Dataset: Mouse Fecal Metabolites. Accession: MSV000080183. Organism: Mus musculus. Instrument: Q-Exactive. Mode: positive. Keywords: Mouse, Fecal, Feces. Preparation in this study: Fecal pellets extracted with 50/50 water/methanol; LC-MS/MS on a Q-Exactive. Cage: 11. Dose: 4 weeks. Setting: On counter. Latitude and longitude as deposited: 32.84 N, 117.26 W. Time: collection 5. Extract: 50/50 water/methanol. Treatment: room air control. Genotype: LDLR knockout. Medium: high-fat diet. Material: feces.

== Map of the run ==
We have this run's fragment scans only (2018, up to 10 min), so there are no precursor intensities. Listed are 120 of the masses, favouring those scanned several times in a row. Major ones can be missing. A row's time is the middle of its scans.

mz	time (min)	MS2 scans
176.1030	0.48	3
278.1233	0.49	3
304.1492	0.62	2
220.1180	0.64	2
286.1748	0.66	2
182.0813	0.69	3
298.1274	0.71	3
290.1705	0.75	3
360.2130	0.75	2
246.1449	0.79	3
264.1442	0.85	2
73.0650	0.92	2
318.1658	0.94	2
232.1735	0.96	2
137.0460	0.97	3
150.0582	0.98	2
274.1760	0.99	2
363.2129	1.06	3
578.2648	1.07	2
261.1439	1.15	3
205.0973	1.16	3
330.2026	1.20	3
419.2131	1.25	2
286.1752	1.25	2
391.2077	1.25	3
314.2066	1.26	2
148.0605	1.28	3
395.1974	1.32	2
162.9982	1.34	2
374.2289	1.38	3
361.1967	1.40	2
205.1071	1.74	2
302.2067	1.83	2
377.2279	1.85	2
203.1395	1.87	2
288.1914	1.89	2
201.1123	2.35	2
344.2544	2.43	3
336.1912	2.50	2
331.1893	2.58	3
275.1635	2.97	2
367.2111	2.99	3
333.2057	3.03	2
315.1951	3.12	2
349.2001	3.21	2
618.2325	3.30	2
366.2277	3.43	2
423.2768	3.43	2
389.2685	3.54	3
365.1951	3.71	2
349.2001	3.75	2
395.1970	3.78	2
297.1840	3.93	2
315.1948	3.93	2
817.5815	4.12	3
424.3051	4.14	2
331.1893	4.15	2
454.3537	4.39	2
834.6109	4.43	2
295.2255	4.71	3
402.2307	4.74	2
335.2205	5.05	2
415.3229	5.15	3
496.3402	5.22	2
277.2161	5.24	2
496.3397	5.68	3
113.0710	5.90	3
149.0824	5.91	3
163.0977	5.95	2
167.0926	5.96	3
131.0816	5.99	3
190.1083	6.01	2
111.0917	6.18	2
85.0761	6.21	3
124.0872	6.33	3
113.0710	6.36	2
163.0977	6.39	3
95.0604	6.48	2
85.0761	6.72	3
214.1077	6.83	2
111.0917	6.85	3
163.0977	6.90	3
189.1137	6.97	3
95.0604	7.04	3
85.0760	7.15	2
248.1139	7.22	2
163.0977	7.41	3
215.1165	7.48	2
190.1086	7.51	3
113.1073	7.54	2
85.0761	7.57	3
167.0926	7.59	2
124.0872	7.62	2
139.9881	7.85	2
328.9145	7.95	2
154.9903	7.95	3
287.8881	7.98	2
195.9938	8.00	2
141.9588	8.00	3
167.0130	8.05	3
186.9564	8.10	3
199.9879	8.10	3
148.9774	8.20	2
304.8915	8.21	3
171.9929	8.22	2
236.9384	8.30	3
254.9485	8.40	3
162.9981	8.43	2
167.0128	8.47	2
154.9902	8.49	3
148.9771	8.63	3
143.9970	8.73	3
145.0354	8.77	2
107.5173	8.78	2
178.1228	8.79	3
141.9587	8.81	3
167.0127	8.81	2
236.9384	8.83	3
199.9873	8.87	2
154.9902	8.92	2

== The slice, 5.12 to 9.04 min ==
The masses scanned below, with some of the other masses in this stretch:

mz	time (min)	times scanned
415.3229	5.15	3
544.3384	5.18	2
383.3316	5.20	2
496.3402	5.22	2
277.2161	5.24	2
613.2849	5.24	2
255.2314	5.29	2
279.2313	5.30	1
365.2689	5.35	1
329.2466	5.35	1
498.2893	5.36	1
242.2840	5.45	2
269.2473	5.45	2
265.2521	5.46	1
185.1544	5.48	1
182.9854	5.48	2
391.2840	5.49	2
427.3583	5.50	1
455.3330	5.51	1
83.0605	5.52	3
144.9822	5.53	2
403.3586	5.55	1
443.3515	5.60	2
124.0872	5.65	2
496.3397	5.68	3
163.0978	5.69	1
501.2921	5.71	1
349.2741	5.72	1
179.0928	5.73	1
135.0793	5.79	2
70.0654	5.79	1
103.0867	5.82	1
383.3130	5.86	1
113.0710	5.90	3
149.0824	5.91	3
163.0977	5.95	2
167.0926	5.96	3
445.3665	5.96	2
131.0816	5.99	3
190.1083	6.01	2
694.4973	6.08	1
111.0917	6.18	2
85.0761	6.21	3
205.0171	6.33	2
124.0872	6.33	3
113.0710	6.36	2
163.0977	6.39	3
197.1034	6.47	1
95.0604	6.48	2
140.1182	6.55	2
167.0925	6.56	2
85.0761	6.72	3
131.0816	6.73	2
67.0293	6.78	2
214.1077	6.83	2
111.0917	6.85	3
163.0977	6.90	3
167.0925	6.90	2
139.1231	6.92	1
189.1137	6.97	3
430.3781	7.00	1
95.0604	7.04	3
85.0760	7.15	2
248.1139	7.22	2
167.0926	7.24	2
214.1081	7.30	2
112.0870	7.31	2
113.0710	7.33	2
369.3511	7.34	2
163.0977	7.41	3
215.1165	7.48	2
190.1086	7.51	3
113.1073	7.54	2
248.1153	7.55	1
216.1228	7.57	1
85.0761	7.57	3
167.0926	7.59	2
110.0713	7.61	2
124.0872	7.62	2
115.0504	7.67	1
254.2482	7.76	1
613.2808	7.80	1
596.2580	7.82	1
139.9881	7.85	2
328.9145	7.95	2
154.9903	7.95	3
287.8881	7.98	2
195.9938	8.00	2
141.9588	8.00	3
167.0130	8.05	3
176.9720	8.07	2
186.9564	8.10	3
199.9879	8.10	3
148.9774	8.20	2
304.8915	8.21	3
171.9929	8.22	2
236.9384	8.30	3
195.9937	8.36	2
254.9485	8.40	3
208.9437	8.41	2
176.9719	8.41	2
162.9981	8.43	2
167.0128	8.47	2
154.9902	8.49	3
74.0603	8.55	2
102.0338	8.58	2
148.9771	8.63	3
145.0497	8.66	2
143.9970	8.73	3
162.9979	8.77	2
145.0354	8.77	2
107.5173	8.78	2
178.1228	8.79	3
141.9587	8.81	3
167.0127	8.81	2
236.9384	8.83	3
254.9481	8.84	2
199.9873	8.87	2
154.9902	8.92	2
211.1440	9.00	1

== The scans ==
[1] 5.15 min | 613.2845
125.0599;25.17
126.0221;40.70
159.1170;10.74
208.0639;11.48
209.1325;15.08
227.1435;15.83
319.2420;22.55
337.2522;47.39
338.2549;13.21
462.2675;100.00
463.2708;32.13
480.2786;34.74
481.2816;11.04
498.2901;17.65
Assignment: [M+NH4]+ of C26H45NO10S2; a weak lead is 3-Sulfocholyltaurine, CC(CCC(=O)NCCS(=O)(=O)O)C1CCC2C3C(O)CC4CC(OS(=O)(=O)O)CCC4(C)C3CC(O)C12C or something close to it. Confidence 0.52.
Peak formulas, by exact mass:
  498.2901 C23H48NO6S2+ loss of C3HNO4
  462.2675 C22H40NO9+ loss of C4H9NOS2
  227.1435 C16H19O+
  208.0639 C7H14NO4S+
  159.1170 C12H15+
  126.0221 C2H8NO3S+
  125.0599 C7H9O2+
Chance of each structure for C26H45NO10S2 [M+NH4]+:
  3-Sulfocholyltaurine, CC(CCC(=O)NCCS(=O)(=O)O)C1CCC2C3C(O)CC4CC(OS(=O)(=O)O)CCC4(C)C3CC(O)C12C: 0.27
  CC(CCC(=O)NCCS(=O)(=O)O)C1CCC2C3C(OS(=O)(=O)O)CC4CC(O)CCC4(C)C3CC(O)C12C: 0.14
  CC(CCC(=O)NCCS(=O)(=O)O)C1CCC2C3C(O)CC4CC(O)CCC4(C)C3CC(OS(=O)(=O)O)C12C (in silico): 0.03
  none of these: 0.56

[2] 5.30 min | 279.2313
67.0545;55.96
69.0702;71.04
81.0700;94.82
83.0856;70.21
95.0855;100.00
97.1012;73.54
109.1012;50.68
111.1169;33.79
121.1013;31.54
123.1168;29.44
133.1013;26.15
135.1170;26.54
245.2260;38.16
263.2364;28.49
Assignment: The ion is C18H31O2+. Confidence 1.00.
Peak formulas, by exact mass:
  135.1170 C10H15+ loss of C8H16O2
  133.1013 C10H13+ loss of C8H18O2
  123.1168 C9H15+ loss of C9H16O2
  111.1169 C8H15+ loss of C10H16O2
  109.1012 C8H13+ loss of C10H18O2
  97.1012 C7H13+ loss of C11H18O2
  95.0855 C7H11+ loss of C11H20O2
  83.0856 C6H11+ loss of C12H20O2
  81.0700 C6H9+ loss of C12H22O2
  69.0702 C5H9+
  67.0545 C5H7+
Chance of each structure:
  12-hydroxyoctadec-9-eneperoxoic acid, CCCCCCC(O)CC=CCCCCCCCC(=O)OO as [M+H-2H2O]+: 0.06
  octadeca-9,12-dieneperoxoic acid, CCCCCC=CCC=CCCCCCCCC(=O)OO as [M+H-H2O]+: 0.04
  none of these: 0.90

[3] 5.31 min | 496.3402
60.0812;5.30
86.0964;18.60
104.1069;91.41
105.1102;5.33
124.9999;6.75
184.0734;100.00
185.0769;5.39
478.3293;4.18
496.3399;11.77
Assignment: Fragments are those of a lysophosphatidylcholine. Mass fits LPC 16:0, C24H50NO7P, as [M+H]+. The spectrum gives chain length, not branching or attachment site.
Peak formulas, by exact mass:
  496.3399 C24H51NO7P+ precursor
  478.3293 C24H49NO6P+ loss of H2O
  184.0734 C5H15NO4P+
  124.9999 C2H6O4P+
  104.1069 C5H14NO+
  86.0964 C5H12N+
  60.0812 C3H10N+

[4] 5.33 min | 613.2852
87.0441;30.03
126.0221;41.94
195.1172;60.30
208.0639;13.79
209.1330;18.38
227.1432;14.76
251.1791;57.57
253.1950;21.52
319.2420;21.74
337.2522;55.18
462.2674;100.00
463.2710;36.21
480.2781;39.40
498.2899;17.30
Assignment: [M+NH4]+ of C26H45NO10S2; a weak lead is 3-Sulfocholyltaurine, CC(CCC(=O)NCCS(=O)(=O)O)C1CCC2C3C(O)CC4CC(OS(=O)(=O)O)CCC4(C)C3CC(O)C12C or something close to it. Confidence 0.50.
Peak formulas, by exact mass:
  498.2899 C23H48NO6S2+ loss of C3HNO4
  462.2674 C22H40NO9+ loss of C4H9NOS2
  253.1950 C19H25+
  227.1432 C16H19O+
  208.0639 C7H14NO4S+
  126.0221 C2H8NO3S+
  87.0441 C4H7O2+
Chance of each structure for C26H45NO10S2 [M+NH4]+:
  3-Sulfocholyltaurine, CC(CCC(=O)NCCS(=O)(=O)O)C1CCC2C3C(O)CC4CC(OS(=O)(=O)O)CCC4(C)C3CC(O)C12C: 0.11
  CC(CCC(=O)NCCS(=O)(=O)O)C1CCC2C3C(OS(=O)(=O)O)CC4CC(O)CCC4(C)C3CC(O)C12C: 0.05
  none of these: 0.84

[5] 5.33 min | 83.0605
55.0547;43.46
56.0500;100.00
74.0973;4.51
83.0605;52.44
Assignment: C4H7N2+; most likely C4H6N2 as [M+H]+. No structure assigned. This scan alone may not settle the call. Confidence 0.91.
Peak formulas, by exact mass:
  83.0605 C4H7N2+ precursor
  56.0500 C3H6N+ loss of HCN
Chance of each structure for C4H6N2 [M+H]+:
  Fomepizole, Cc1cn[nH]c1: 0.33
  4-methylimidazole, Cc1cnc[nH]1: 0.06
  2-Methylimidazole, Cc1ncc[nH]1: 0.05
  none of these: 0.56

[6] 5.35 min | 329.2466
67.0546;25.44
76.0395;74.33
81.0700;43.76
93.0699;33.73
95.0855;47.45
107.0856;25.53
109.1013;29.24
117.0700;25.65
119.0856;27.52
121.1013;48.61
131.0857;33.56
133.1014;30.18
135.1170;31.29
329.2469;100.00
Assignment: The ion is C22H33O2+. Confidence 1.00.
Peak formulas, by exact mass:
  329.2469 C22H33O2+ precursor
  135.1170 C10H15+ loss of C12H18O2
  133.1014 C10H13+ loss of C12H20O2
  131.0857 C10H11+ loss of C12H22O2
  119.0856 C9H11+
  117.0700 C9H9+
  109.1013 C8H13+
  107.0856 C8H11+
  95.0855 C7H11+
  93.0699 C7H9+
  81.0700 C6H9+
  67.0546 C5H7+

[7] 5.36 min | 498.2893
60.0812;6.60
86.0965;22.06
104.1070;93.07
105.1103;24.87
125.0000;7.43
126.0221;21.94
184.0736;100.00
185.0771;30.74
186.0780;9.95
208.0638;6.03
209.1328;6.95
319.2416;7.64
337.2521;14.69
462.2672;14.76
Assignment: Mass differences fit 2 H2O to 462.2672. Fragments with one fitting formula: 104.1070 C5H14NO+, 86.0965 C5H12N+, 60.0812 C3H10N+. Often a marker: 104.1070 (choline); isomers are possible.

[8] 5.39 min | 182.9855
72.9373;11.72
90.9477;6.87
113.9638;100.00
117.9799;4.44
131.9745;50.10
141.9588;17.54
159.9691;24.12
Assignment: Likely inorganic or metal-containing ion. Confidence 0.80.

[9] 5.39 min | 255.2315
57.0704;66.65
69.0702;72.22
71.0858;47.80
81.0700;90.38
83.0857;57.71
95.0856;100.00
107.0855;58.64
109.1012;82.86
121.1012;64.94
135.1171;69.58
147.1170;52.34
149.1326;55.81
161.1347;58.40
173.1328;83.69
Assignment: The ion is C16H31O2+. Confidence 1.00.
Peak formulas, by exact mass:
  135.1171 C10H15+
  109.1012 C8H13+ loss of C8H18O2
  107.0855 C8H11+
  95.0856 C7H11+ loss of C9H20O2
  83.0857 C6H11+ loss of C10H20O2
  81.0700 C6H9+ loss of C10H22O2
  71.0858 C5H11+ loss of C11H20O2
  69.0702 C5H9+ loss of C11H22O2
  57.0704 C4H9+ loss of C12H22O2

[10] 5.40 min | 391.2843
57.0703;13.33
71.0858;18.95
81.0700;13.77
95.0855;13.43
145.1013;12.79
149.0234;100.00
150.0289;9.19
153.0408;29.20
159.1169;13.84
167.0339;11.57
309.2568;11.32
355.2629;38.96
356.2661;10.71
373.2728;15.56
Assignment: The ion is C24H39O4+. Confidence 0.99.
Peak formulas, by exact mass:
  373.2728 C24H37O3+ loss of H2O
  355.2629 C24H35O2+ loss of 2 H2O
  309.2568 C23H33+
  167.0339 C8H7O4+
  159.1169 C12H15+
  149.0234 C8H5O3+
  145.1013 C11H13+
  95.0855 C7H11+
  81.0700 C6H9+
  71.0858 C5H11+
  57.0703 C4H9+

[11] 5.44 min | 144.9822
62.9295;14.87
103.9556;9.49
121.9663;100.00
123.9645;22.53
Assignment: Likely inorganic or metal-containing ion. Confidence 0.80.

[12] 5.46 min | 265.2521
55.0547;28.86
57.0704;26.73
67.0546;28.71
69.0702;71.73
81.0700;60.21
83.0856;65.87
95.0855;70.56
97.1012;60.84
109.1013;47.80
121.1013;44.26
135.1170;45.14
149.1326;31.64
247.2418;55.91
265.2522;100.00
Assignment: The ion is C18H33O+. Confidence 1.00. Likely class: Fatty Acyls.
Peak formulas, by exact mass:
  265.2522 C18H33O+ precursor
  247.2418 C18H31+ loss of H2O
  149.1326 C11H17+ loss of C7H16O
  135.1170 C10H15+ loss of C8H18O
  109.1013 C8H13+ loss of C10H20O
  97.1012 C7H13+ loss of C11H20O
  95.0855 C7H11+ loss of C11H22O
  83.0856 C6H11+ loss of C12H22O
  81.0700 C6H9+ loss of C12H24O
  69.0702 C5H9+ loss of C13H24O
  67.0546 C5H7+ loss of C13H26O
  57.0704 C4H9+
  55.0547 C4H7+

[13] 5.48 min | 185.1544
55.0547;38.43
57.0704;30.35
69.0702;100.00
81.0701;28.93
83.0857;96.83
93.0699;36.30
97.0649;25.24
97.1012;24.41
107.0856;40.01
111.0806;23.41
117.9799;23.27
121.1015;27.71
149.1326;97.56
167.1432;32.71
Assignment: [M+H]+ of C11H20O2; probably delta-Undecalactone, CCCCCCC1CCCC(=O)O1 or a near isomer. Confidence 0.79.
Peak formulas, by exact mass:
  167.1432 C11H19O+ loss of H2O
  149.1326 C11H17+ loss of 2 H2O
  111.0806 C7H11O+ loss of C4H10O
  107.0856 C8H11+
  97.1012 C7H13+ loss of C4H8O2
  97.0649 C6H9O+ loss of C5H12O
  93.0699 C7H9+
  83.0857 C6H11+ loss of C5H10O2
  81.0701 C6H9+ loss of C5H12O2
  69.0702 C5H9+ loss of C6H12O2
  57.0704 C4H9+ loss of C7H12O2
  55.0547 C4H7+ loss of C7H14O2
Chance of each structure:
  delta-Undecalactone, CCCCCCC1CCCC(=O)O1 as [M+H]+: 0.21
  11-hydroxyundecanoic acid, O=C(O)CCCCCCCCCCO as [M+H-H2O]+: 0.06
  CCCCCCC1(C)CCC(=O)O1 as [M+H]+: 0.04
  none of these: 0.69

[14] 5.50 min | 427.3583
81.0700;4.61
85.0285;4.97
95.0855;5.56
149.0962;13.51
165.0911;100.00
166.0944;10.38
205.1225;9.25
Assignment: C29H47O2+; most likely C29H46O2 as [M+H]+. No structure assigned. Confidence 0.71.
Peak formulas, by exact mass:
  205.1225 C13H17O2+
  165.0911 C10H13O2+
  149.0962 C10H13O+
  95.0855 C7H11+
  85.0285 C4H5O2+
  81.0700 C6H9+
Chance of each structure for C29H46O2 [M+H]+:
  CC(C)=CCCC(C)=CCCC(C)CCCC1(C)CCc2c(C)c(O)c(C)c(C)c2O1: 0.46
  CC(C)=CCCC(C)=CCCC(C)=CCCC(C)CCc1c(C)c(O)c(C)c(C)c1O: 0.06
  none of these: 0.48

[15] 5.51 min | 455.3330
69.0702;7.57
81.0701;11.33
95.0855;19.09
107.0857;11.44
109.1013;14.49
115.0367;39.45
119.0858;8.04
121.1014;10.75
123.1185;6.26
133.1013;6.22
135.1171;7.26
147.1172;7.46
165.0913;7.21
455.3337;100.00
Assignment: Best ion formula, uncertain: C24H48NaO6+. Confidence 0.70.
Peak formulas, by exact mass:
  455.3337 C24H48NaO6+ precursor
  165.0913 C10H13O2+
  147.1172 C11H15+
  135.1171 C10H15+
  133.1013 C10H13+
  119.0858 C9H11+
  115.0367 C3H8NaO3+
  109.1013 C8H13+
  107.0857 C8H11+
  95.0855 C7H11+
  81.0701 C6H9+
  69.0702 C5H9+

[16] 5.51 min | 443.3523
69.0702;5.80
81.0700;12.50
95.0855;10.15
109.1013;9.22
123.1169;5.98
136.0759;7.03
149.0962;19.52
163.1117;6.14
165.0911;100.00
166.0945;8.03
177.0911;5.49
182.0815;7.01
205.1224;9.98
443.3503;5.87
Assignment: The ion is C29H47O3+. Confidence 1.00. Likely class: Prenol lipids.
Peak formulas, by exact mass:
  443.3503 C29H47O3+ precursor
  205.1224 C13H17O2+
  177.0911 C11H13O2+
  165.0911 C10H13O2+
  163.1117 C11H15O+
  149.0962 C10H13O+
  123.1169 C9H15+
  109.1013 C8H13+
  95.0855 C7H11+
  81.0700 C6H9+
  69.0702 C5H9+

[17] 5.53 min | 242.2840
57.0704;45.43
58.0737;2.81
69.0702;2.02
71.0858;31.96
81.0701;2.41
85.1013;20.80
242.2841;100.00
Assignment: The ion is C16H36N+. Confidence 1.00. Likely class: Organonitrogen compounds.
Peak formulas, by exact mass:
  242.2841 C16H36N+ precursor
  85.1013 C6H13+ loss of C10H23N
  71.0858 C5H11+ loss of C11H25N
  69.0702 C5H9+
  57.0704 C4H9+ loss of C12H27N

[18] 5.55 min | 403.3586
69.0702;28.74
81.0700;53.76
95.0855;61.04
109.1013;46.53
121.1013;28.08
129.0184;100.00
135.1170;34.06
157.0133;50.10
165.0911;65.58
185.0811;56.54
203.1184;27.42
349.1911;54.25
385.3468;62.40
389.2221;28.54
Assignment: Mass differences fit H2O to 385.3468. Fragments with one fitting formula: 135.1170 C10H15+, 109.1013 C8H13+, 95.0855 C7H11+, 81.0700 C6H9+, 69.0702 C5H9+.

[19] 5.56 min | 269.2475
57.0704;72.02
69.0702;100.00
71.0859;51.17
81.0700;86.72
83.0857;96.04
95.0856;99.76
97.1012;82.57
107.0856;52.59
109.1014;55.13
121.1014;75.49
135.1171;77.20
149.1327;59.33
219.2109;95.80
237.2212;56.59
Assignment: The ion is C17H33O2+. Confidence 1.00.
Peak formulas, by exact mass:
  237.2212 C16H29O+ loss of CH4O
  219.2109 C16H27+
  135.1171 C10H15+
  109.1014 C8H13+ loss of C9H20O2
  107.0856 C8H11+
  97.1012 C7H13+ loss of C10H20O2
  95.0856 C7H11+ loss of C10H22O2
  83.0857 C6H11+ loss of C11H22O2
  81.0700 C6H9+ loss of C11H24O2
  71.0859 C5H11+ loss of C12H22O2
  69.0702 C5H9+
  57.0704 C4H9+
Chance of each structure for C17H34O3 [M+H-H2O]+:
  methyl 7-hydroxyhexadecanoate, CCCCCCCCCC(O)CCCCCC(=O)OC: 0.07
  methyl 10-hydroxyhexadecanoate, CCCCCCC(O)CCCCCCCCC(=O)OC: 0.07
  methyl 8-hydroxyhexadecanoate, CCCCCCCCC(O)CCCCCCC(=O)OC: 0.06
  methyl 6-hydroxyhexadecanoate, CCCCCCCCCCC(O)CCCCC(=O)OC: 0.05
  methyl 9-hydroxyhexadecanoate, CCCCCCCC(O)CCCCCCCC(=O)OC: 0.03
  none of these: 0.72

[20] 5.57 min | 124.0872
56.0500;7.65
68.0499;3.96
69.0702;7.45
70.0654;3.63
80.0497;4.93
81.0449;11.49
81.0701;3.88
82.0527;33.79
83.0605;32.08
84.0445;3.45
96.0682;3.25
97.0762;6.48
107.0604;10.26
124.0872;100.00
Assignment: The ion is C6H10N3+. Confidence 1.00.
Peak formulas, by exact mass:
  124.0872 C6H10N3+ precursor
  107.0604 C6H7N2+ loss of NH3
  97.0762 C5H9N2+ loss of HCN
  83.0605 C4H7N2+ loss of C2H3N
  81.0449 C4H5N2+ loss of C2H5N
  80.0497 C5H6N+ loss of CH4N2
  70.0654 C4H8N+ loss of C2H2N2
  69.0702 C5H9+ loss of CHN3
  68.0499 C4H6N+ loss of C2H4N2
  56.0500 C3H6N+ loss of C3H4N2

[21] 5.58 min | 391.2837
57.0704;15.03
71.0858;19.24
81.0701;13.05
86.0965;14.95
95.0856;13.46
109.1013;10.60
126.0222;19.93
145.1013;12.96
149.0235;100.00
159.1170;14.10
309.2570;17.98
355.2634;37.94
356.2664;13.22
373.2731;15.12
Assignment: Precursor ion composition C24H39O4+; no structure assigned.
Peak formulas, by exact mass:
  373.2731 C24H37O3+ loss of H2O
  355.2634 C24H35O2+ loss of 2 H2O
  309.2570 C23H33+
  159.1170 C12H15+
  149.0235 C8H5O3+
  145.1013 C11H13+
  109.1013 C8H13+
  95.0856 C7H11+
  81.0701 C6H9+
  71.0858 C5H11+
  57.0704 C4H9+

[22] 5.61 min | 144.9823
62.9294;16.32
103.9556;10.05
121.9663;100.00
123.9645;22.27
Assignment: Likely inorganic or metal-containing ion. Confidence 0.80.

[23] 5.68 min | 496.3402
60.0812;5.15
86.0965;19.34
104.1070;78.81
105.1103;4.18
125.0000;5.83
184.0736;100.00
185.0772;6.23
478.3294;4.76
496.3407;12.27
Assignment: Level 3: LPC 16:0 | C24H50NO7P | [M+H]+. The spectrum gives chain length, not branching or attachment site.
Peak formulas, by exact mass:
  496.3407 C24H51NO7P+ precursor
  478.3294 C24H49NO6P+ loss of H2O
  184.0736 C5H15NO4P+
  125.0000 C2H6O4P+
  104.1070 C5H14NO+
  86.0965 C5H12N+
  60.0812 C3H10N+

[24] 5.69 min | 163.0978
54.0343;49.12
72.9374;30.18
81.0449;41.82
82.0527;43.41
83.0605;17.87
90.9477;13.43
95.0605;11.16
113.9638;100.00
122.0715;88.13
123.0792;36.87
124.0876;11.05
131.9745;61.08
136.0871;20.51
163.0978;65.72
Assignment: The ion is C8H11N4+. Confidence 0.95.
Peak formulas, by exact mass:
  163.0978 C8H11N4+ precursor
  136.0871 C7H10N3+ loss of HCN
  124.0876 C6H10N3+ loss of C2HN
  123.0792 C6H9N3+•
  122.0715 C6H8N3+ loss of C2H3N
  95.0605 C5H7N2+ loss of C3H4N2
  83.0605 C4H7N2+ loss of C4H4N2
  81.0449 C4H5N2+ loss of C4H6N2
  54.0343 C3H4N+ loss of C5H7N3

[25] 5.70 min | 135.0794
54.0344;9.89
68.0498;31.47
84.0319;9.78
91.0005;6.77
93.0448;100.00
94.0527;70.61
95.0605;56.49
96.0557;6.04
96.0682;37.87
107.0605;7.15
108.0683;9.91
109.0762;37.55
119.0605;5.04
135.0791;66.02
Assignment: Best ion formula, uncertain: C9H11O+. This scan alone may not settle the call. Some main peaks are unassigned, so the spectrum may be mixed.

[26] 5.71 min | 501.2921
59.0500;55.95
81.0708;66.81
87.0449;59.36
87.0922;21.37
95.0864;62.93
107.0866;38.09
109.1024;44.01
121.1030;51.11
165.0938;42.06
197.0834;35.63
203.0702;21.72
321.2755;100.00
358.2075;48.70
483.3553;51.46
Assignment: Fragments with one fitting formula: 107.0866 C8H11+, 95.0864 C7H11+, 87.0922 C4H11N2+, 87.0449 C4H7O2+, 81.0708 C6H9+, 59.0500 C3H7O+.

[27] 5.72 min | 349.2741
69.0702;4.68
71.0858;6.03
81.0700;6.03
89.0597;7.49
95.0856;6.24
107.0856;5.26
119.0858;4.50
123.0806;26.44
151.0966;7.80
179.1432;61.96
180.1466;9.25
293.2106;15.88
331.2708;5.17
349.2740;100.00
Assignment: Best ion formula, uncertain: C22H37O3+. Confidence 0.77.
Peak formulas, by exact mass:
  349.2740 C22H37O3+ precursor
  293.2106 C18H29O3+ loss of C4H8
  179.1432 C12H19O+ loss of C10H18O2
  123.0806 C8H11O+
  119.0858 C9H11+
  107.0856 C8H11+
  95.0856 C7H11+
  81.0700 C6H9+
  71.0858 C5H11+
  69.0702 C5H9+

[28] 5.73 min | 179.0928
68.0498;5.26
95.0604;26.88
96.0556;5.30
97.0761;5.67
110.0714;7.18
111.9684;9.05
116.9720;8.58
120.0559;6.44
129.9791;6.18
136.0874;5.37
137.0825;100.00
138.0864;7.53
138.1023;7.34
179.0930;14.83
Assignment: C8H11N4O+; most likely C8H10N4O as [M+H]+. No structure assigned. Confidence 0.84.
Peak formulas, by exact mass:
  179.0930 C8H11N4O+ precursor
  137.0825 C6H9N4+ loss of C2H2O
  136.0874 C7H10N3+ loss of HNCO
  120.0559 C6H6N3+ loss of C2H5NO
  110.0714 C5H8N3+ loss of C3H3NO
  97.0761 C5H9N2+ loss of C3H2N2O
  96.0556 C4H6N3+ loss of C4H5NO
  95.0604 C5H7N2+ loss of C3H4N2O
  68.0498 C4H6N+ loss of C4H5N3O

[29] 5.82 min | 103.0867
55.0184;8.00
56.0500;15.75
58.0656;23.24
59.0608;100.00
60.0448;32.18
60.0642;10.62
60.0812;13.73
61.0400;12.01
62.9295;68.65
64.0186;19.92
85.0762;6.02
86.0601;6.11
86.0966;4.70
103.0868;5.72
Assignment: C4H11N2O+; most likely C4H10N2O as [M+H]+. No structure assigned. Confidence 0.82.
Peak formulas, by exact mass:
  103.0868 C4H11N2O+ precursor
  86.0601 C4H8NO+ loss of NH3
  85.0762 C4H9N2+ loss of H2O
  60.0812 C3H10N+ loss of HNCO
  60.0448 C2H6NO+ loss of C2H5N
  59.0608 C2H7N2+ loss of C2H4O
  58.0656 C3H8N+ loss of CH3NO
  56.0500 C3H6N+ loss of CH5NO
  55.0184 C3H3O+

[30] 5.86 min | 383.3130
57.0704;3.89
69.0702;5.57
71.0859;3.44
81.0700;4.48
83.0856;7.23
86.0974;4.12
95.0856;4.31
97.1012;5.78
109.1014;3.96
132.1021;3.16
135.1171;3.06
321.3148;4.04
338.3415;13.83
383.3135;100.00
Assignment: Fragments with one fitting formula: 135.1171 C10H15+, 109.1014 C8H13+, 97.1012 C7H13+, 95.0856 C7H11+, 86.0974 C5H12N+, 83.0856 C6H11+, 81.0700 C6H9+, 71.0859 C5H11+, 69.0702 C5H9+, 57.0704 C4H9+. Often a marker: 86.0974 (leucine or isoleucine immonium); isomers are possible.

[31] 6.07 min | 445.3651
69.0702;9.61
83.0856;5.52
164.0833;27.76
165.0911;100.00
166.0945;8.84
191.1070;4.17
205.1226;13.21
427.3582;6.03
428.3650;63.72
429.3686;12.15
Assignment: C29H49O3+; most likely C29H48O3 as [M+H]+. No structure assigned. Confidence 0.88.
Peak formulas, by exact mass:
  428.3650 C29H48O2+•
  427.3582 C29H47O2+ loss of H2O
  205.1226 C13H17O2+
  191.1070 C12H15O2+
  165.0911 C10H13O2+
  164.0833 C10H12O2+•
  83.0856 C6H11+
  69.0702 C5H9+
Chance of each structure for C29H48O3 [M+H]+:
  Cc1c(C)c2c(c(C)c1O)CC(=O)C(C)(CCCC(C)CCCC(C)CCCC(C)C)O2: 0.17
  Cc1c(C)c2c(c(C)c1O)CCC(C)(CCCC(C)CCCC(C)CCCC1(C)CO1)O2 (in silico): 0.06
  none of these: 0.77

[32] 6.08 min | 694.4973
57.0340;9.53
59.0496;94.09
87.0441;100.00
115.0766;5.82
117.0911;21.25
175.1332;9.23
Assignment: Fragments with one fitting formula: 87.0441 C4H7O2+, 59.0496 C3H7O+, 57.0340 C3H5O+.

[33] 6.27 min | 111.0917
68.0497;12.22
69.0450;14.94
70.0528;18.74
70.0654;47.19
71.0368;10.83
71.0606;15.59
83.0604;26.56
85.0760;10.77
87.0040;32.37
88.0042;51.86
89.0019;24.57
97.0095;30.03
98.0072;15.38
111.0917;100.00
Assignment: The ion is C6H11N2+.

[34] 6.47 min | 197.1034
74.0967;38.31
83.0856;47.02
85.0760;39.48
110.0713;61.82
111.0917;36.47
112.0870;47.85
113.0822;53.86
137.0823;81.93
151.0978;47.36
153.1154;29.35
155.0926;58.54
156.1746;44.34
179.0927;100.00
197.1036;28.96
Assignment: Best ion formula, uncertain: C8H13N4O2+. Confidence 0.72.
Peak formulas, by exact mass:
  197.1036 C8H13N4O2+ precursor
  179.0927 C8H11N4O+ loss of H2O
  155.0926 C6H11N4O+ loss of C2H2O
  151.0978 C7H11N4+ loss of CH2O2
  137.0823 C6H9N4+ loss of C2H4O2
  113.0822 C4H9N4+ loss of C4H4O2
  112.0870 C5H10N3+ loss of C3H3NO2
  111.0917 C6H11N2+ loss of C2H2N2O2
  110.0713 C5H8N3+ loss of C3H5NO2
  85.0760 C4H9N2+ loss of C4H4N2O2
  83.0856 C6H11+ loss of C2H2N4O2

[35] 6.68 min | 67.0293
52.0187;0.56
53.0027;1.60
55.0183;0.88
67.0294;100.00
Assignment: The ion is C3H3N2+. Possibly formed in the source.

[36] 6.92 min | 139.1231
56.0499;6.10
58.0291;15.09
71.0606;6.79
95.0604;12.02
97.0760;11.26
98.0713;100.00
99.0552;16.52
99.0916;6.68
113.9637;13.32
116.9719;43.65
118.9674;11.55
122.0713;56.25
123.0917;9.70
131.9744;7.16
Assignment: Best ion formula, uncertain: C8H15N2+. This ion alone may not settle the call. Some main peaks are unassigned, so the spectrum may be mixed.

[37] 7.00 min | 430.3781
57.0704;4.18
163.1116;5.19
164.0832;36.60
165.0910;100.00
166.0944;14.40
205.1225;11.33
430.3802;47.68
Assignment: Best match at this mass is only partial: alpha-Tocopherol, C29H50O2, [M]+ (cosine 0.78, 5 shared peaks).

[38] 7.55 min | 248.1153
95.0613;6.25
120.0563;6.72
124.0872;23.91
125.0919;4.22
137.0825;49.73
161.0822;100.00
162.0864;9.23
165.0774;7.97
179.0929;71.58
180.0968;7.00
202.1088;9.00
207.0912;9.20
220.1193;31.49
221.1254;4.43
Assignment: Best ion formula, uncertain: C11H14N5O2+. Confidence 0.61.
Peak formulas, by exact mass:
  220.1193 C10H14N5O+ loss of CO
  202.1088 C10H12N5+ loss of CH2O2
  179.0929 C8H11N4O+ loss of C3H3NO
  165.0774 C7H9N4O+ loss of C4H5NO
  161.0822 C8H9N4+ loss of C3H5NO2
  137.0825 C6H9N4+ loss of C5H5NO2
  124.0872 C6H10N3+ loss of C5H4N2O2
  120.0563 C6H6N3+ loss of C5H8N2O2
  95.0613 C5H7N2+ loss of C6H7N3O2

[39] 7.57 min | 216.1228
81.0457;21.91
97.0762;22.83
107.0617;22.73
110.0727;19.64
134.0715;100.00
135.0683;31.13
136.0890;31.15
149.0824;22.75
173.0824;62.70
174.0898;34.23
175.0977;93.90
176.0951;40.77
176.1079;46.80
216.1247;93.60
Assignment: The ion is C11H14N5+. This scan alone may not settle the call. Confidence 0.91.
Peak formulas, by exact mass:
  216.1247 C11H14N5+ precursor
  175.0977 C9H11N4+ loss of C2H3N
  174.0898 C9H10N4+•
  173.0824 C9H9N4+ loss of C2H5N
  149.0824 C7H9N4+ loss of C4H5N
  134.0715 C7H8N3+ loss of C4H6N2
  97.0762 C5H9N2+ loss of C6H5N3
  81.0457 C4H5N2+ loss of C7H9N3

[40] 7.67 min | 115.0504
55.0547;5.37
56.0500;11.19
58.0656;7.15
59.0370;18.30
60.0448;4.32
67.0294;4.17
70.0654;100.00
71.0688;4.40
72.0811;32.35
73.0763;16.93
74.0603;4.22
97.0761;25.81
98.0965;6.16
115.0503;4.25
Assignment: Best ion formula, uncertain: C4H7N2O2+. The call may need more than this one scan. Some main peaks are unassigned, so the spectrum may be mixed.

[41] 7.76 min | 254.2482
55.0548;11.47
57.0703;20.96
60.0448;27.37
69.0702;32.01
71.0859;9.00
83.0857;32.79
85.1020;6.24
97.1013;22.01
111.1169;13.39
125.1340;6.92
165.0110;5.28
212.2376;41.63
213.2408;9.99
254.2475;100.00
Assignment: C16H32NO+; most likely C16H31NO as [M+H]+. No structure assigned. Confidence 0.81.
Peak formulas, by exact mass:
  254.2475 C16H32NO+ precursor
  212.2376 C14H30N+ loss of C2H2O
  111.1169 C8H15+ loss of C8H17NO
  97.1013 C7H13+ loss of C9H19NO
  85.1020 C6H13+ loss of C10H19NO
  83.0857 C6H11+ loss of C10H21NO
  71.0859 C5H11+ loss of C11H21NO
  69.0702 C5H9+ loss of C11H23NO
  60.0448 C2H6NO+ loss of C14H26
  57.0703 C4H9+ loss of C12H23NO
  55.0548 C4H7+ loss of C12H25NO

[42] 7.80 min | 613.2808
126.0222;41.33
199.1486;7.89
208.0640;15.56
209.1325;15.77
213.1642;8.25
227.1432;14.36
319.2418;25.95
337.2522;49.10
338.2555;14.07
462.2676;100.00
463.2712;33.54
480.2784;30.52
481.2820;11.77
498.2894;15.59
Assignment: [M+NH4]+ of C26H45NO10S2; a weak lead is 3-Sulfocholyltaurine, CC(CCC(=O)NCCS(=O)(=O)O)C1CCC2C3C(O)CC4CC(OS(=O)(=O)O)CCC4(C)C3CC(O)C12C or something close to it. Confidence 0.52. Likely class: Steroids and steroid derivatives.
Peak formulas, by exact mass:
  498.2894 C23H48NO6S2+ loss of C3HNO4
  227.1432 C16H19O+
  213.1642 C16H21+
  208.0640 C7H14NO4S+
  199.1486 C15H19+
  126.0222 C2H8NO3S+
Chance of each structure for C26H45NO10S2 [M+NH4]+:
  3-Sulfocholyltaurine, CC(CCC(=O)NCCS(=O)(=O)O)C1CCC2C3C(O)CC4CC(OS(=O)(=O)O)CCC4(C)C3CC(O)C12C: 0.28
  CC(CCC(=O)NCCS(=O)(=O)O)C1CCC2C3C(OS(=O)(=O)O)CC4CC(O)CCC4(C)C3CC(O)C12C: 0.14
  CC(CCC(=O)NCCS(=O)(=O)O)C1CCC2C3C(O)CC4CC(O)CCC4(C)C3CC(OS(=O)(=O)O)C12C (in silico): 0.03
  none of these: 0.55

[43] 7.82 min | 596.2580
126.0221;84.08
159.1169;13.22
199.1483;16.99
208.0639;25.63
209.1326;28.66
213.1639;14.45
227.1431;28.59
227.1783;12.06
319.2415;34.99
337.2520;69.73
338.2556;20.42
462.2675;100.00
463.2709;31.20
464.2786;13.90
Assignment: [M+H]+ of C26H45NO10S2; a weak lead is 3-Sulfocholyltaurine, CC(CCC(=O)NCCS(=O)(=O)O)C1CCC2C3C(O)CC4CC(OS(=O)(=O)O)CCC4(C)C3CC(O)C12C or something close to it. Confidence 0.52.
Peak formulas, by exact mass:
  462.2675 C22H40NO9+ loss of C4H6OS2
  337.2520 C24H33O+
  319.2415 C24H31+
  227.1783 C17H23+
  227.1431 C16H19O+
  213.1639 C16H21+
  209.1326 C16H17+
  208.0639 C7H14NO4S+
  199.1483 C15H19+
  159.1169 C12H15+
  126.0221 C2H8NO3S+
Chance of each structure for C26H45NO10S2 [M+H]+:
  3-Sulfocholyltaurine, CC(CCC(=O)NCCS(=O)(=O)O)C1CCC2C3C(O)CC4CC(OS(=O)(=O)O)CCC4(C)C3CC(O)C12C: 0.40
  CC(CCC(=O)NCCS(=O)(=O)O)C1CCC2C3C(OS(=O)(=O)O)CC4CC(O)CCC4(C)C3CC(O)C12C: 0.13
  CC(CCC(=O)NCCS(=O)(=O)O)C1CCC2C3C(OS(=O)(=O)O)C(O)C4CC(O)CCC4(C)C3CCC12C: 0.06
  none of these: 0.41

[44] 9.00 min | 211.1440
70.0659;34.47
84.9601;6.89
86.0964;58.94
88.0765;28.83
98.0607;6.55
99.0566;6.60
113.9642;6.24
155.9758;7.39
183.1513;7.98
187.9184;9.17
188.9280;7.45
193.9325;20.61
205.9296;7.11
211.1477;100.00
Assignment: Fragments with one fitting formula: 98.0607 C5H8NO+, 88.0765 C4H10NO+, 86.0964 C5H12N+, 70.0659 C4H8N+. Often a marker: 86.0964 (leucine or isoleucine immonium), 70.0659 (proline immonium); isomers are possible. Candidate ion formulas, none certain: C11H19N2O2+, score 0.37.

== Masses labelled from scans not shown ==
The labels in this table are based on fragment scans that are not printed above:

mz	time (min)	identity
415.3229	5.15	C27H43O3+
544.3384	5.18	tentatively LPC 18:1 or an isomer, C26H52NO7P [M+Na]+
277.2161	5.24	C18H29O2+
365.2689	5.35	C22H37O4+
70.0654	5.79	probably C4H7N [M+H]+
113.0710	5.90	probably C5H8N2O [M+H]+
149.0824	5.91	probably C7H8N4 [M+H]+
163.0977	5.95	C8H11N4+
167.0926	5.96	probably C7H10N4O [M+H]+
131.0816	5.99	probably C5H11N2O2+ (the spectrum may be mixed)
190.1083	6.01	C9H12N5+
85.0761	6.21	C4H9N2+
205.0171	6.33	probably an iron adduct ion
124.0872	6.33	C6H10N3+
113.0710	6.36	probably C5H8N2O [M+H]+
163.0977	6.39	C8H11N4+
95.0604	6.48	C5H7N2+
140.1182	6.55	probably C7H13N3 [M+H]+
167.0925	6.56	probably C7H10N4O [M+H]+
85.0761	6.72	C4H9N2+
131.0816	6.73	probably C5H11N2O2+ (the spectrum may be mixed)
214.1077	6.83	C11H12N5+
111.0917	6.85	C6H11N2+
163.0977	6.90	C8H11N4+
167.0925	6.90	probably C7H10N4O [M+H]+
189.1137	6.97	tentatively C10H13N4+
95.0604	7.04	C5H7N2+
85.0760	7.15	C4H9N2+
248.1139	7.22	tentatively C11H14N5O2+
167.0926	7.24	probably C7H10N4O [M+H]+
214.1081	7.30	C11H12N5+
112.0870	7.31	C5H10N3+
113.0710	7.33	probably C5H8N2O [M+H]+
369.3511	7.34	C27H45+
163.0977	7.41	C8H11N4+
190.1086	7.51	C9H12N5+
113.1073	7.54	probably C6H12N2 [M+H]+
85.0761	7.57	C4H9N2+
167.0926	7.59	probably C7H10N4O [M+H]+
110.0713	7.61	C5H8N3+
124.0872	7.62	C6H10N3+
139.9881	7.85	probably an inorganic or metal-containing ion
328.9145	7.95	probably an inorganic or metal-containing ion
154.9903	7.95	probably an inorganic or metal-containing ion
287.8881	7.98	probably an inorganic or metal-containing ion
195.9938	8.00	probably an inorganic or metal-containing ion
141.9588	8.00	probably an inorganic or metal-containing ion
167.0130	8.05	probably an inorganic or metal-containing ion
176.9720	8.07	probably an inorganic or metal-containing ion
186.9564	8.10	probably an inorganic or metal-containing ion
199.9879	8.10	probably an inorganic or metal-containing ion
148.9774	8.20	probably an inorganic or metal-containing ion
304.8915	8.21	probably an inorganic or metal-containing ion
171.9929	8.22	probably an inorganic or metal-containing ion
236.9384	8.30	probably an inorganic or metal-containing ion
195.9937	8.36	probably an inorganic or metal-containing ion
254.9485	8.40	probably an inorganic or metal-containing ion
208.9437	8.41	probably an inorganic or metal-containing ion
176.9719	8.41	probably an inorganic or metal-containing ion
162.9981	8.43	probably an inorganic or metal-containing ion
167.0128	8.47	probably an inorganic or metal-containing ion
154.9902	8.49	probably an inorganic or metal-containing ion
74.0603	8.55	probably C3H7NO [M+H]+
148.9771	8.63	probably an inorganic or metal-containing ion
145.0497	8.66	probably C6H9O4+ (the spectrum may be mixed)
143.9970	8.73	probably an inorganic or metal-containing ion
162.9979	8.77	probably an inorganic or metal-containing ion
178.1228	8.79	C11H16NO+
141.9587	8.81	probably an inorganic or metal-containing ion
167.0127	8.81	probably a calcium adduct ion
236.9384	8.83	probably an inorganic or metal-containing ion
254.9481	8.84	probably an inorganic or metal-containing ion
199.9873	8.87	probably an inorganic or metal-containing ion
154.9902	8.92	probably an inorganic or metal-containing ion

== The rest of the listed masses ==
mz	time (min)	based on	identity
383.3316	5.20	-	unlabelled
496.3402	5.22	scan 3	LPC 16:0, C24H50NO7P [M+H]+
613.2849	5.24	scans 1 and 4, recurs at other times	tentatively 3-Sulfocholyltaurine or an isomer, C26H45NO10S2 [M+NH4]+ (perhaps background, or a peak's tail)
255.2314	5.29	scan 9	C16H31O2+
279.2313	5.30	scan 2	C18H31O2+
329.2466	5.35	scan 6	C22H33O2+
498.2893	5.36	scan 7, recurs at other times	unlabelled (perhaps background, or a peak's tail)
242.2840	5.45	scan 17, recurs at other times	C16H36N+ (perhaps background, or a peak's tail)
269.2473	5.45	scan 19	C17H33O2+
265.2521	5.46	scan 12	C18H33O+
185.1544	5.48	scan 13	likely delta-Undecalactone or an isomer, C11H20O2 [M+H]+
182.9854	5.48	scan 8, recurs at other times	probably an inorganic or metal-containing ion (perhaps background, or a peak's tail)
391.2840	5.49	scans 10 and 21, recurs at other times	C24H39O4+ (perhaps background, or a peak's tail)
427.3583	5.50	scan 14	probably C29H46O2 [M+H]+
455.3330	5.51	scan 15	tentatively C24H48NaO6+
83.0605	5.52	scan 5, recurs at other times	probably C4H6N2 [M+H]+ (perhaps background, or a peak's tail)
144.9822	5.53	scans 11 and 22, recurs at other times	probably an inorganic or metal-containing ion (perhaps background, or a peak's tail)
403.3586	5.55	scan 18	unlabelled
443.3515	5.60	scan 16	C29H47O3+
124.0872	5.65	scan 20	C6H10N3+
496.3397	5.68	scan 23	LPC 16:0, C24H50NO7P [M+H]+
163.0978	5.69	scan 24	C8H11N4+
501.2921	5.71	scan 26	unlabelled
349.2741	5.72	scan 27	tentatively C22H37O3+
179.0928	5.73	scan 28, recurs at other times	probably C8H10N4O [M+H]+ (perhaps background, or a peak's tail)
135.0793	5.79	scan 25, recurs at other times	tentatively C9H11O+ (the spectrum may be mixed) (perhaps background, or a peak's tail)
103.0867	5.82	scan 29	probably C4H10N2O [M+H]+
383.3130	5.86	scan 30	unlabelled
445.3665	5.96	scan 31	probably C29H48O3 [M+H]+
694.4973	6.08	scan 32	unlabelled
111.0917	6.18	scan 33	probably C6H11N2+
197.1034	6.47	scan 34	tentatively C8H13N4O2+
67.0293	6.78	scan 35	probably C3H3N2+
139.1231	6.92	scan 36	tentatively C8H15N2+ (the spectrum may be mixed)
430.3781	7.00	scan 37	unlabelled
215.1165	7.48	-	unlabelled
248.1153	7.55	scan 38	tentatively C11H14N5O2+
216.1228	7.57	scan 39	probably C11H14N5+
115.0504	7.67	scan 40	tentatively C4H7N2O2+ (the spectrum may be mixed)
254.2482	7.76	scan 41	probably C16H31NO [M+H]+
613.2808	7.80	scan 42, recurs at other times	tentatively 3-Sulfocholyltaurine or an isomer, C26H45NO10S2 [M+NH4]+ (perhaps background, or a peak's tail)
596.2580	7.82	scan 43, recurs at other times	tentatively 3-Sulfocholyltaurine or an isomer, C26H45NO10S2 [M+H]+ (perhaps background, or a peak's tail)
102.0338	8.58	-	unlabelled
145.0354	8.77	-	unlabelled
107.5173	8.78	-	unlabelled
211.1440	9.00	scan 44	unlabelled